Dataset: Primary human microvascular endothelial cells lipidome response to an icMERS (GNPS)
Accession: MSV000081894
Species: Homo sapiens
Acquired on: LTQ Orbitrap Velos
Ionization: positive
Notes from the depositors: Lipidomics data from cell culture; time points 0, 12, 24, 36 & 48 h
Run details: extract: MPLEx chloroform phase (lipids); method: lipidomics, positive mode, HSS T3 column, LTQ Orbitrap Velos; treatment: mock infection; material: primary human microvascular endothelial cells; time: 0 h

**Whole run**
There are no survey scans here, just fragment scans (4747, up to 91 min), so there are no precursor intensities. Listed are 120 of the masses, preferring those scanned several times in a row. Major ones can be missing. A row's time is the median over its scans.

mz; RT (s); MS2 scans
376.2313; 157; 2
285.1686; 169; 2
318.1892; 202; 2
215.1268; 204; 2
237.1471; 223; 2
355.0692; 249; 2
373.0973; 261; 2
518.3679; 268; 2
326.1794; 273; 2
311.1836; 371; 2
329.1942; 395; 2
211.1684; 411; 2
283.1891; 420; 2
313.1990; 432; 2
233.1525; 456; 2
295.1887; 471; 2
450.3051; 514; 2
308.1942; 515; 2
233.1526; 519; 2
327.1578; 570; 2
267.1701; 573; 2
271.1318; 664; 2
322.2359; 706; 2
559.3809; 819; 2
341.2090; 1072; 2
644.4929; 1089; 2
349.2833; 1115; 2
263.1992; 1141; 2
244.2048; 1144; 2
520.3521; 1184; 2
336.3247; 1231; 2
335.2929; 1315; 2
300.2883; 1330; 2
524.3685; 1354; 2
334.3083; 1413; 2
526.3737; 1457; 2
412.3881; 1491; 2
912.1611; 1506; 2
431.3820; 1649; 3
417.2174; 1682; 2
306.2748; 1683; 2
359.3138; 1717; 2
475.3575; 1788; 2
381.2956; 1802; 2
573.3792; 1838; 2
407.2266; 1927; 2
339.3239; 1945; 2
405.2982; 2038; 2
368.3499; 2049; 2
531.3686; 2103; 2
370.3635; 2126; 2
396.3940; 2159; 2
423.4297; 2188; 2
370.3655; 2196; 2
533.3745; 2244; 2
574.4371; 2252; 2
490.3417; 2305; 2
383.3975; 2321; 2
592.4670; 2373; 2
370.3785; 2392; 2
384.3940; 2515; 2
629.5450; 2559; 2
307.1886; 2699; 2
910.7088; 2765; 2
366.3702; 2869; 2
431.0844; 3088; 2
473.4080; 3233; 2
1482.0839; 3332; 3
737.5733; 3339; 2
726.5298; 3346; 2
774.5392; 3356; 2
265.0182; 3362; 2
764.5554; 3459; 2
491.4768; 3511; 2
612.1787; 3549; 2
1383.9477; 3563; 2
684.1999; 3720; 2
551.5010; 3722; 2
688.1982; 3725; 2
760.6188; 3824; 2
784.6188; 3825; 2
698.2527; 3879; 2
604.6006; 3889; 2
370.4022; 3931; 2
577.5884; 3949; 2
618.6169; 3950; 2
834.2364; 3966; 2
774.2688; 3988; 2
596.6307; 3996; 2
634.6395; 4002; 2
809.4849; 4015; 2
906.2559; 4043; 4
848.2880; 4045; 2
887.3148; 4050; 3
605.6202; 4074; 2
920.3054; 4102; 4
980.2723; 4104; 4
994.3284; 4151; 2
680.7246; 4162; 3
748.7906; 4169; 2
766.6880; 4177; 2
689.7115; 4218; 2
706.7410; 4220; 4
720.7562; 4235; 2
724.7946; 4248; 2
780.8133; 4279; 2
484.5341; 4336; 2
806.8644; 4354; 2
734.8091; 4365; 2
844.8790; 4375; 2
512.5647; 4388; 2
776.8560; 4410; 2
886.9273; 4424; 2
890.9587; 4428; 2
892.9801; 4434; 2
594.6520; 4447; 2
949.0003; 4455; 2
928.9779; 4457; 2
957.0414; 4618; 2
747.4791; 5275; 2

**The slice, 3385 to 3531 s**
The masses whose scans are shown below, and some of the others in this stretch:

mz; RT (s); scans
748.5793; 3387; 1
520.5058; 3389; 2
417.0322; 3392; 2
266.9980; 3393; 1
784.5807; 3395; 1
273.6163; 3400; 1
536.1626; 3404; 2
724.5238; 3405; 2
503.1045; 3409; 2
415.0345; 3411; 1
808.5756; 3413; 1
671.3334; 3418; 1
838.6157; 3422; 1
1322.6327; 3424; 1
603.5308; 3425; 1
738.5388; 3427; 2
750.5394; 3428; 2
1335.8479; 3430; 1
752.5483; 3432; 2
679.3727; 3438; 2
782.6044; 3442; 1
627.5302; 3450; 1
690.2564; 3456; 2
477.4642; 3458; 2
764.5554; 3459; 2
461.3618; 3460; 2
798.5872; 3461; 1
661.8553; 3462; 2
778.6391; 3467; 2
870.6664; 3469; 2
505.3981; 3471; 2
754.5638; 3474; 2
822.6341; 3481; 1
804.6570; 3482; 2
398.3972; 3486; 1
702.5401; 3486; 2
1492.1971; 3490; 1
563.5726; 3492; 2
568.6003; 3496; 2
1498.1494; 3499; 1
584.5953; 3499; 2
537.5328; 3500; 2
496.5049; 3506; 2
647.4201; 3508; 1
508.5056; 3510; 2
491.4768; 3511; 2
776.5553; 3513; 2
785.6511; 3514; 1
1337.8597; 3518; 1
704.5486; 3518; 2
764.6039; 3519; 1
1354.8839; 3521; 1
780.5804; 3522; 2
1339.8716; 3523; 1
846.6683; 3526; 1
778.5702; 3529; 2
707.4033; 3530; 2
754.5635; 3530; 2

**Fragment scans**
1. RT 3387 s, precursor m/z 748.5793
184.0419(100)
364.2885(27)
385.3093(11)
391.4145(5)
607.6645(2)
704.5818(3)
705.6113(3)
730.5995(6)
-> Ion formula probably C41H83NO8P+. This scan alone may not settle the call.

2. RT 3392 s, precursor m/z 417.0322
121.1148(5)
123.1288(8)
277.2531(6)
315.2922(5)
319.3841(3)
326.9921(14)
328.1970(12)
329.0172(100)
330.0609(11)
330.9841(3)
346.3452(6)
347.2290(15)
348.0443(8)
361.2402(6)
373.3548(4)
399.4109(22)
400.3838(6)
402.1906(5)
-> Reads as inorganic or metal-containing ion. This scan alone may not settle the call. (p = 0.78)

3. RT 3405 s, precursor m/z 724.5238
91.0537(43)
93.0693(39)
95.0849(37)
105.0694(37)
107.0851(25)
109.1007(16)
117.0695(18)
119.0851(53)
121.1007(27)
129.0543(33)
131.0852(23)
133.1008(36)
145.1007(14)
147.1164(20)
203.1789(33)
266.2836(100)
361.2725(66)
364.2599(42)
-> The ion is C41H75NO7P+. (p = 1.00). Likely class: Glycerophospholipids.
Assigned peaks: 91.0537: C7H7+ | 93.0693: C7H9+ | 95.0849: C7H11+ | 105.0694: C8H9+ | 107.0851: C8H11+ | 109.1007: C8H13+ | 117.0695: C9H9+ | 119.0851: C9H11+ | 121.1007: C9H13+ | 129.0543: C6H9O3+ | 131.0852: C10H11+ | 133.1008: C10H13+ | 145.1007: C11H13+ | 147.1164: C11H15+ | 203.1789: C15H23+ | 266.2836: C18H36N+ | 361.2725: C23H37O3+ | 364.2599: C18H39NO4P+

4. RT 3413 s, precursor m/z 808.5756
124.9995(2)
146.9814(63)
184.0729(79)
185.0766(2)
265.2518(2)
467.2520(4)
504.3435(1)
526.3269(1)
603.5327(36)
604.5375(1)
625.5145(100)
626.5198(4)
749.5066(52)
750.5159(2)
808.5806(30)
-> Level 3: C44H84NO8P | [M+Na]+ | PC 36:2 or isomer.
Assigned peaks: 146.9814: C2H5NaO4P+ | 749.5066: C41H75NaO8P+ (C3H9N lost) | 808.5806: precursor

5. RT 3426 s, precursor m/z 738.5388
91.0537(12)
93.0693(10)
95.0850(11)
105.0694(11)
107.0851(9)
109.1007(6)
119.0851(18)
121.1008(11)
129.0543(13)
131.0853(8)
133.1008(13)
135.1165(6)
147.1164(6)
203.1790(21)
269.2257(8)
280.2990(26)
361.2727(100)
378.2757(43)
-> The ion is C42H77NO7P+. (p = 1.00).
Assigned peaks: 91.0537: C7H7+ | 93.0693: C7H9+ | 95.0850: C7H11+ | 105.0694: C8H9+ | 107.0851: C8H11+ | 109.1007: C8H13+ | 119.0851: C9H11+ | 121.1008: C9H13+ | 129.0543: C6H9O3+ | 131.0853: C10H11+ | 133.1008: C10H13+ | 135.1165: C10H15+ | 147.1164: C11H15+ | 203.1790: C15H23+ | 269.2257: C20H29+ | 280.2990: C19H38N+ | 361.2727: C23H37O3+ | 378.2757: C19H41NO4P+

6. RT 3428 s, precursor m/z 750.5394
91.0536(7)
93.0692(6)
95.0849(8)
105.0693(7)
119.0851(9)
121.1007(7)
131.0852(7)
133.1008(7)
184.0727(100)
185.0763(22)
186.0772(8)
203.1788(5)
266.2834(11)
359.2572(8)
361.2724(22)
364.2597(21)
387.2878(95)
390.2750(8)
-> The ion is C43H77NO7P+. (p = 1.00). Likely class: Glycerophospholipids.
Assigned peaks: 91.0536: C7H7+ | 93.0692: C7H9+ | 95.0849: C7H11+ | 105.0693: C8H9+ | 119.0851: C9H11+ | 121.1007: C9H13+ | 131.0852: C10H11+ | 133.1008: C10H13+ | 184.0727: C5H15NO4P+ | 203.1788: C15H23+ | 266.2834: C18H36N+ | 359.2572: C23H35O3+ | 361.2724: C23H37O3+ | 364.2597: C18H39NO4P+ | 387.2878: C25H39O3+ | 390.2750: C20H41NO4P+

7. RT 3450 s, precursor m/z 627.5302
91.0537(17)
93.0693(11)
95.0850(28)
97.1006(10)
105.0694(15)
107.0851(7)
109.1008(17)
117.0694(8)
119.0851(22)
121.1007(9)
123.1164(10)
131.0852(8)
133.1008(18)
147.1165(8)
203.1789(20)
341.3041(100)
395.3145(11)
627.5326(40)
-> Likely formula C41H72O5 ([M+H-H2O]+, ion C41H71O4+). (p = 0.95).
Assigned peaks: 91.0537: C7H7+ | 93.0693: C7H9+ | 95.0850: C7H11+ | 97.1006: C7H13+ | 105.0694: C8H9+ | 107.0851: C8H11+ | 109.1008: C8H13+ | 117.0694: C9H9+ | 119.0851: C9H11+ | 121.1007: C9H13+ | 123.1164: C9H15+ | 131.0852: C10H11+ | 133.1008: C10H13+ | 147.1165: C11H15+ | 203.1789: C15H23+ | 341.3041: C21H41O3+ | 395.3145: C24H43O4+ | 627.5326: precursor

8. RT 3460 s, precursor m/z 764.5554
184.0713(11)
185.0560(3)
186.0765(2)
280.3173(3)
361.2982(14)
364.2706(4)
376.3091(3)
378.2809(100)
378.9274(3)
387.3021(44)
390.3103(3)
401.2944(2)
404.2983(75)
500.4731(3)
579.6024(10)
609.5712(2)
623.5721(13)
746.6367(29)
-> The ion is C44H79NO7P+. This scan alone may not settle the call.

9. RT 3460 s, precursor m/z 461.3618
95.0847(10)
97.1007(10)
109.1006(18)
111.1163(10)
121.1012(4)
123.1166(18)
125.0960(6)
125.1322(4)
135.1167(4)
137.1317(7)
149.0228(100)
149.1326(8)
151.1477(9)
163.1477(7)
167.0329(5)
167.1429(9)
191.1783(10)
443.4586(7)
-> Likely formula C29H48O4 ([M+H]+, ion C29H49O4+). (p = 0.84).
Structure candidates for C29H48O4 [M+H]+, most likely first: 1-O-decyl 2-O-undecyl benzene-1,2-dicarboxylate, CCCCCCCCCCCOC(=O)c1ccccc1C(=O)OCCCCCCCCCC: 0.19 | 2-henicosoxycarbonylbenzoic acid, CCCCCCCCCCCCCCCCCCCCCOC(=O)c1ccccc1C(=O)O: 0.07 | 1-O-decyl 2-O-(9-methyldecyl) benzene-1,2-dicarboxylate, CCCCCCCCCCOC(=O)c1ccccc1C(=O)OCCCCCCCCC(C)C: 0.03 | none of these: 0.71
Assigned peaks: 95.0847: C7H11+ | 97.1007: C7H13+ | 109.1006: C8H13+ | 111.1163: C8H15+ | 121.1012: C9H13+ | 123.1166: C9H15+ | 125.0960: C8H13O+ | 125.1322: C9H17+ | 135.1167: C10H15+ | 137.1317: C10H17+ | 149.0228: C8H5O3+ | 149.1326: C11H17+ | 151.1477: C11H19+ | 163.1477: C12H19+ | 167.0329: C8H7O4+ | 167.1429: C11H19O+ | 191.1783: C14H23+

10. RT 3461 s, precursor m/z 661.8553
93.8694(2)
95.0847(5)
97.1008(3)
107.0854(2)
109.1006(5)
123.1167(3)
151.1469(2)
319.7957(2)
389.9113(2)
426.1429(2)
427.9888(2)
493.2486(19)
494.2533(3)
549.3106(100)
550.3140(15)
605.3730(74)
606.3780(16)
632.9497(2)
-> Low-mass fragments fit 109.1006 C8H13+, 95.0847 C7H11+.

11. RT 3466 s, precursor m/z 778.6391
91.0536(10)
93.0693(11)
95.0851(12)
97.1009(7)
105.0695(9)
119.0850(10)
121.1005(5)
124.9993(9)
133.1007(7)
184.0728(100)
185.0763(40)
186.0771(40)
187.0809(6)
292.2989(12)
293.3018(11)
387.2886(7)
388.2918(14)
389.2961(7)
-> Low-mass fragments fit 133.1007 C10H13+, 121.1005 C9H13+, 119.0850 C9H11+, 105.0695 C8H9+, 97.1009 C7H13+, 95.0851 C7H11+, 93.0693 C7H9+, 91.0536 C7H7+.

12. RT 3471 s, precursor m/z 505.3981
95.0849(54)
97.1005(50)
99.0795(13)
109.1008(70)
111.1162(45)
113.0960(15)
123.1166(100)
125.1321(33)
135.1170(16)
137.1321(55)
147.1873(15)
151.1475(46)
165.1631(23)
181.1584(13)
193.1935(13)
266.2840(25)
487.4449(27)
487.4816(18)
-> Tentative formulas, best first: C30H53N2O4+ 0.56. The first would be C30H52N2O4 as [M+H]+. Under C30H53N2O4+: assigned product ions: 266.2840 C18H36N+, 193.1935 C14H25+, 181.1584 C12H21O+, 165.1631 C12H21+, 151.1475 C11H19+, 137.1321 C10H17+, 135.1170 C10H15+, 125.1321 C9H17+, 123.1166 C9H15+, 113.0960 C7H13O+, 111.1162 C8H15+, 109.1008 C8H13+, 99.0795 C6H11O+, 97.1005 C7H13+, 95.0849 C7H11+.

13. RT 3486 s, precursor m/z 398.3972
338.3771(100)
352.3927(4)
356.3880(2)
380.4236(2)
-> Likely formula C25H51NO2 ([M+H]+, ion C25H52NO2+). (p = 0.97).
Assigned peaks: 338.3771: C23H48N+ (C2H4O2 lost)

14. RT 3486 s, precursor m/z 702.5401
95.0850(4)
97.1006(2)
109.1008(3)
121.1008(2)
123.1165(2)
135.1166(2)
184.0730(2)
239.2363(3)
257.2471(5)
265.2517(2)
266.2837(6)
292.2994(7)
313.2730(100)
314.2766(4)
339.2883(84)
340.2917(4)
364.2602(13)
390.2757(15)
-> The ion is C39H77NO7P+. (p = 0.99).
Assigned peaks: 95.0850: C7H11+ | 257.2471: C16H33O2+ | 266.2837: C18H36N+ | 292.2994: C20H38N+ | 313.2730: C19H37O3+ | 339.2883: C21H39O3+ | 364.2602: C18H39NO4P+ | 390.2757: C20H41NO4P+

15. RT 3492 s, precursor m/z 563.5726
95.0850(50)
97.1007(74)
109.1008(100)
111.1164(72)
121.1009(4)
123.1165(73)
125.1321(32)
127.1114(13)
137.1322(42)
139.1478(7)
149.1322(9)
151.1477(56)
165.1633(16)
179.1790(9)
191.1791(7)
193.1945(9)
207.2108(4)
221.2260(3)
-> The ion is C38H75O2+. (p = 0.95).
Assigned peaks: 95.0850: C7H11+ | 97.1007: C7H13+ | 109.1008: C8H13+ | 111.1164: C8H15+ | 123.1165: C9H15+ | 125.1321: C9H17+ | 127.1114: C8H15O+ | 137.1322: C10H17+ | 139.1478: C10H19+ | 149.1322: C11H17+ | 151.1477: C11H19+ | 165.1633: C12H21+ | 179.1790: C13H23+ | 191.1791: C14H23+ | 193.1945: C14H25+ | 207.2108: C15H27+

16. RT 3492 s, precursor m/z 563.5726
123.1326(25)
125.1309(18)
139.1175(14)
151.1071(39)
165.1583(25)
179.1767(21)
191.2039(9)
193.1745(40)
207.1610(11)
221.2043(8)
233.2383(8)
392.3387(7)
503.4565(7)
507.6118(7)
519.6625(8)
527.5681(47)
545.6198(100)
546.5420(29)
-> The ion is C38H75O2+. This scan alone may not settle the call. Much of the strong signal is not assigned to this ion.

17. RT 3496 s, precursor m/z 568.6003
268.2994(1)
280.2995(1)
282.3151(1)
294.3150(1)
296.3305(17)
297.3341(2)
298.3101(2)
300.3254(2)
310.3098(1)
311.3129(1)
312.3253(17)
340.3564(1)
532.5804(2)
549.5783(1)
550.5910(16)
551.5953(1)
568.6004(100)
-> Likely formula C37H77NO2 ([M+H]+, ion C37H78NO2+). (p = 0.86).
Structure candidates for C37H77NO2 [M+H]+, most likely first: 1-[2-hydroxyoctadecyl(methyl)amino]octadecan-2-ol, CCCCCCCCCCCCCCCCC(O)CN(C)CC(O)CCCCCCCCCCCCCCCC: 0.41 | CCCCCCCCCCCCCCCCCC[N+](C)([O-])CC(O)CCCCCCCCCCCCCCCC (in silico): 0.06 | none of these: 0.53
Assigned peaks: 280.2995: C19H38N+ | 282.3151: C19H40N+ | 296.3305: C20H42N+ | 298.3101: C19H40NO+ | 300.3254: C19H42NO+ | 310.3098: C20H40NO+ | 312.3253: C20H42NO+ | 532.5804: C37H74N+ (2 H2O lost) | 550.5910: C37H76NO+ (H2O lost) | 568.6004: precursor

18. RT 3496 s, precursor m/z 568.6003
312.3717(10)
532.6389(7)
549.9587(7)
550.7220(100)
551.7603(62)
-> Ion formula probably C37H78NO2+.

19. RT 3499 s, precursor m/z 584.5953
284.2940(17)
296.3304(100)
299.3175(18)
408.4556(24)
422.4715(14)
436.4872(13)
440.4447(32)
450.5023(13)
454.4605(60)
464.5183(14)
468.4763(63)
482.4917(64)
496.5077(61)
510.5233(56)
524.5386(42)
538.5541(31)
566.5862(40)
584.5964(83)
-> Ion formula probably C37H78NO3+. (p = 0.64).
Assigned peaks: 284.2940: C18H38NO+ | 296.3304: C20H42N+ | 408.4556: C28H58N+ | 422.4715: C29H60N+ | 436.4872: C30H62N+ | 440.4447: C28H58NO2+ | 450.5023: C31H64N+ | 454.4605: C29H60NO2+ | 464.5183: C32H66N+ | 468.4763: C30H62NO2+ | 482.4917: C31H64NO2+ | 496.5077: C32H66NO2+ (C5H12O lost) | 510.5233: C33H68NO2+ (C4H10O lost) | 524.5386: C34H70NO2+ (C3H8O lost) | 538.5541: C35H72NO2+ (C2H6O lost) | 566.5862: C37H76NO2+ (H2O lost) | 584.5964: precursor

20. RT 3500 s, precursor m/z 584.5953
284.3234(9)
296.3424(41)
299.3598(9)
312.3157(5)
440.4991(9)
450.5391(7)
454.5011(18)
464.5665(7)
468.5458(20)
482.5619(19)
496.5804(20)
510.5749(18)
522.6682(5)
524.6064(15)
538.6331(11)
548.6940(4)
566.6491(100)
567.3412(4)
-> Reads as inorganic or metal-containing ion. (p = 0.65)

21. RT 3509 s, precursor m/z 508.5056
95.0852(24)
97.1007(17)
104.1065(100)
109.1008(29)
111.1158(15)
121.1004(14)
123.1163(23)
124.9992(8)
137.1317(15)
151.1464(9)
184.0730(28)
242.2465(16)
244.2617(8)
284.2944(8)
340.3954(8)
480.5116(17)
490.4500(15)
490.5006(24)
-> The ion is C33H66NO2+. (p = 0.95).
Assigned peaks: 95.0852: C7H11+ | 97.1007: C7H13+ | 104.1065: C5H14NO+ | 109.1008: C8H13+ | 111.1158: C8H15+ | 121.1004: C9H13+ | 123.1163: C9H15+ | 137.1317: C10H17+ | 242.2465: C15H32NO+ | 244.2617: C15H34NO+ | 284.2944: C18H38NO+ | 480.5116: C32H66NO+ (CO lost)

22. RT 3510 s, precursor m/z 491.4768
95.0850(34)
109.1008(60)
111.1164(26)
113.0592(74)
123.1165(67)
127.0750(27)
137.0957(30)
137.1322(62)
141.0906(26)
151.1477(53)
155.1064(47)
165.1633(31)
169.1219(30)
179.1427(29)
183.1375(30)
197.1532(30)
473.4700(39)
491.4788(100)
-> Likely formula C33H62O2 ([M+H]+, ion C33H63O2+). (p = 0.78).
Structure candidates for C33H62O2 [M+H]+, most likely first: CCCCCCCCCCCCCCCCCCCCCCCCCCCCC1=CC(C)OC1=O (in silico): 0.13 | none of these: 0.87
Assigned peaks: 95.0850: C7H11+ | 109.1008: C8H13+ | 111.1164: C8H15+ | 113.0592: C6H9O2+ | 123.1165: C9H15+ | 127.0750: C7H11O2+ | 137.0957: C9H13O+ | 137.1322: C10H17+ | 141.0906: C8H13O2+ | 151.1477: C11H19+ | 155.1064: C9H15O2+ | 165.1633: C12H21+ | 169.1219: C10H17O2+ | 179.1427: C12H19O+ | 183.1375: C11H19O2+ | 197.1532: C12H21O2+ | 473.4700: C33H61O+ (H2O lost) | 491.4788: precursor

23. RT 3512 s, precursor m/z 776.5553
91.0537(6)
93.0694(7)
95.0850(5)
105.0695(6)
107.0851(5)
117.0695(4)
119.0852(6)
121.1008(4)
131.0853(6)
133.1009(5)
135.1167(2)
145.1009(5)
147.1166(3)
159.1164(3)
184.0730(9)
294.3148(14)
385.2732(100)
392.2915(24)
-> The ion is C45H79NO7P+. (p = 1.00).
Assigned peaks: 91.0537: C7H7+ | 93.0694: C7H9+ | 95.0850: C7H11+ | 105.0695: C8H9+ | 107.0851: C8H11+ | 117.0695: C9H9+ | 119.0852: C9H11+ | 131.0853: C10H11+ | 133.1009: C10H13+ | 145.1009: C11H13+ | 184.0730: C5H15NO4P+ | 294.3148: C20H40N+ | 385.2732: C25H37O3+

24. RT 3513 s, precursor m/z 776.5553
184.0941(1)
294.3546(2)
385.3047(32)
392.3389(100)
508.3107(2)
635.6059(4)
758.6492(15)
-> The ion is C45H79NO7P+. This scan alone may not settle the call. (p = 0.98)

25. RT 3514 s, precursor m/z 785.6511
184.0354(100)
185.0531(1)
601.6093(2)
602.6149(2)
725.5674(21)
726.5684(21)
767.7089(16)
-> Ion formula probably C45H90N2O6P+. This scan alone may not settle the call. (p = 0.75).
Assigned peaks: 184.0354: C4H11NO5P+ | 725.5674: C42H80NO6P+•

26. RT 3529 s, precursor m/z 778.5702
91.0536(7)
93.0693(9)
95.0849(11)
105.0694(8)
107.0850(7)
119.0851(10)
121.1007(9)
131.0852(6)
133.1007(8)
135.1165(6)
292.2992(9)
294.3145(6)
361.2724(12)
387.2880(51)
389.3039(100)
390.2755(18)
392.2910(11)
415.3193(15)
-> The ion is C45H81NO7P+. (p = 1.00).
Assigned peaks: 91.0536: C7H7+ | 93.0693: C7H9+ | 95.0849: C7H11+ | 105.0694: C8H9+ | 107.0850: C8H11+ | 119.0851: C9H11+ | 121.1007: C9H13+ | 131.0852: C10H11+ | 133.1007: C10H13+ | 135.1165: C10H15+ | 292.2992: C20H38N+ | 294.3145: C20H40N+ | 361.2724: C23H37O3+ | 387.2880: C25H39O3+ | 389.3039: C25H41O3+ | 390.2755: C20H41NO4P+ | 392.2910: C20H43NO4P+ | 415.3193: C27H43O3+

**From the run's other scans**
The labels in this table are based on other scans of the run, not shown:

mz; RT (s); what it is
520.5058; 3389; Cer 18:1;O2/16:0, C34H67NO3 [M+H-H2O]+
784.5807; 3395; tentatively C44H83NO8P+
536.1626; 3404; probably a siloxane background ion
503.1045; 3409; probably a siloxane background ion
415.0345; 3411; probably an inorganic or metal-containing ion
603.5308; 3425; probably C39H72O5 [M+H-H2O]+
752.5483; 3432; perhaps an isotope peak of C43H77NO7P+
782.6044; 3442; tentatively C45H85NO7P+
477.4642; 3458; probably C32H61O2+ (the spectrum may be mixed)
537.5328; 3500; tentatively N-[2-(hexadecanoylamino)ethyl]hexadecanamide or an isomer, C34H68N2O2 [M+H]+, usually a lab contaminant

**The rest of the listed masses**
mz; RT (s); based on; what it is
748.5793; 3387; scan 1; tentatively C41H83NO8P+
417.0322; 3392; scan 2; probably an inorganic or metal-containing ion
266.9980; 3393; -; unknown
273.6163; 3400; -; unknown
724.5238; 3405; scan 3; C41H75NO7P+
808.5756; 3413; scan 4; tentatively PC 36:2 or an isomer, C44H84NO8P [M+Na]+
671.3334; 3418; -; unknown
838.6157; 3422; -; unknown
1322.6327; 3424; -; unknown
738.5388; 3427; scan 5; C42H77NO7P+
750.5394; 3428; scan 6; C43H77NO7P+
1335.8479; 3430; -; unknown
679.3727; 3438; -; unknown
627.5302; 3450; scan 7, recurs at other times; probably C41H72O5 [M+H-H2O]+ (perhaps background, or a peak's tail)
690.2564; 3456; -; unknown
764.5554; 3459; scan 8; probably C44H79NO7P+
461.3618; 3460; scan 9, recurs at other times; probably C29H48O4 [M+H]+ (perhaps background, or a peak's tail)
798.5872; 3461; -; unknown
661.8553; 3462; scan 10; unknown
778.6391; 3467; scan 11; unknown
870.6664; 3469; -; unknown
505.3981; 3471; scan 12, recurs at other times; unknown (perhaps background, or a peak's tail)
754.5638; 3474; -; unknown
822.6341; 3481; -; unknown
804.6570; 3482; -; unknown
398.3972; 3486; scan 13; probably C25H51NO2 [M+H]+
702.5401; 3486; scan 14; C39H77NO7P+
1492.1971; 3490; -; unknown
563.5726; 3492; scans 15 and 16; C38H75O2+
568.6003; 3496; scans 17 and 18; probably C37H77NO2 [M+H]+
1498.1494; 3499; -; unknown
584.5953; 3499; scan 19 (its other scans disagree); tentatively C37H78NO3+
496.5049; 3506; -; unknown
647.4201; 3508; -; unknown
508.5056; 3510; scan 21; C33H66NO2+
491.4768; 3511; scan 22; probably C33H62O2 [M+H]+
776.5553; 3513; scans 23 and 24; C45H79NO7P+
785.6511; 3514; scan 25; tentatively C45H90N2O6P+
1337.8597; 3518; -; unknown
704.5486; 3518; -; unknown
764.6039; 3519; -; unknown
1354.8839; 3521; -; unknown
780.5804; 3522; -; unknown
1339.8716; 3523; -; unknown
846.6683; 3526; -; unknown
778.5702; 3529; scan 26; C45H81NO7P+
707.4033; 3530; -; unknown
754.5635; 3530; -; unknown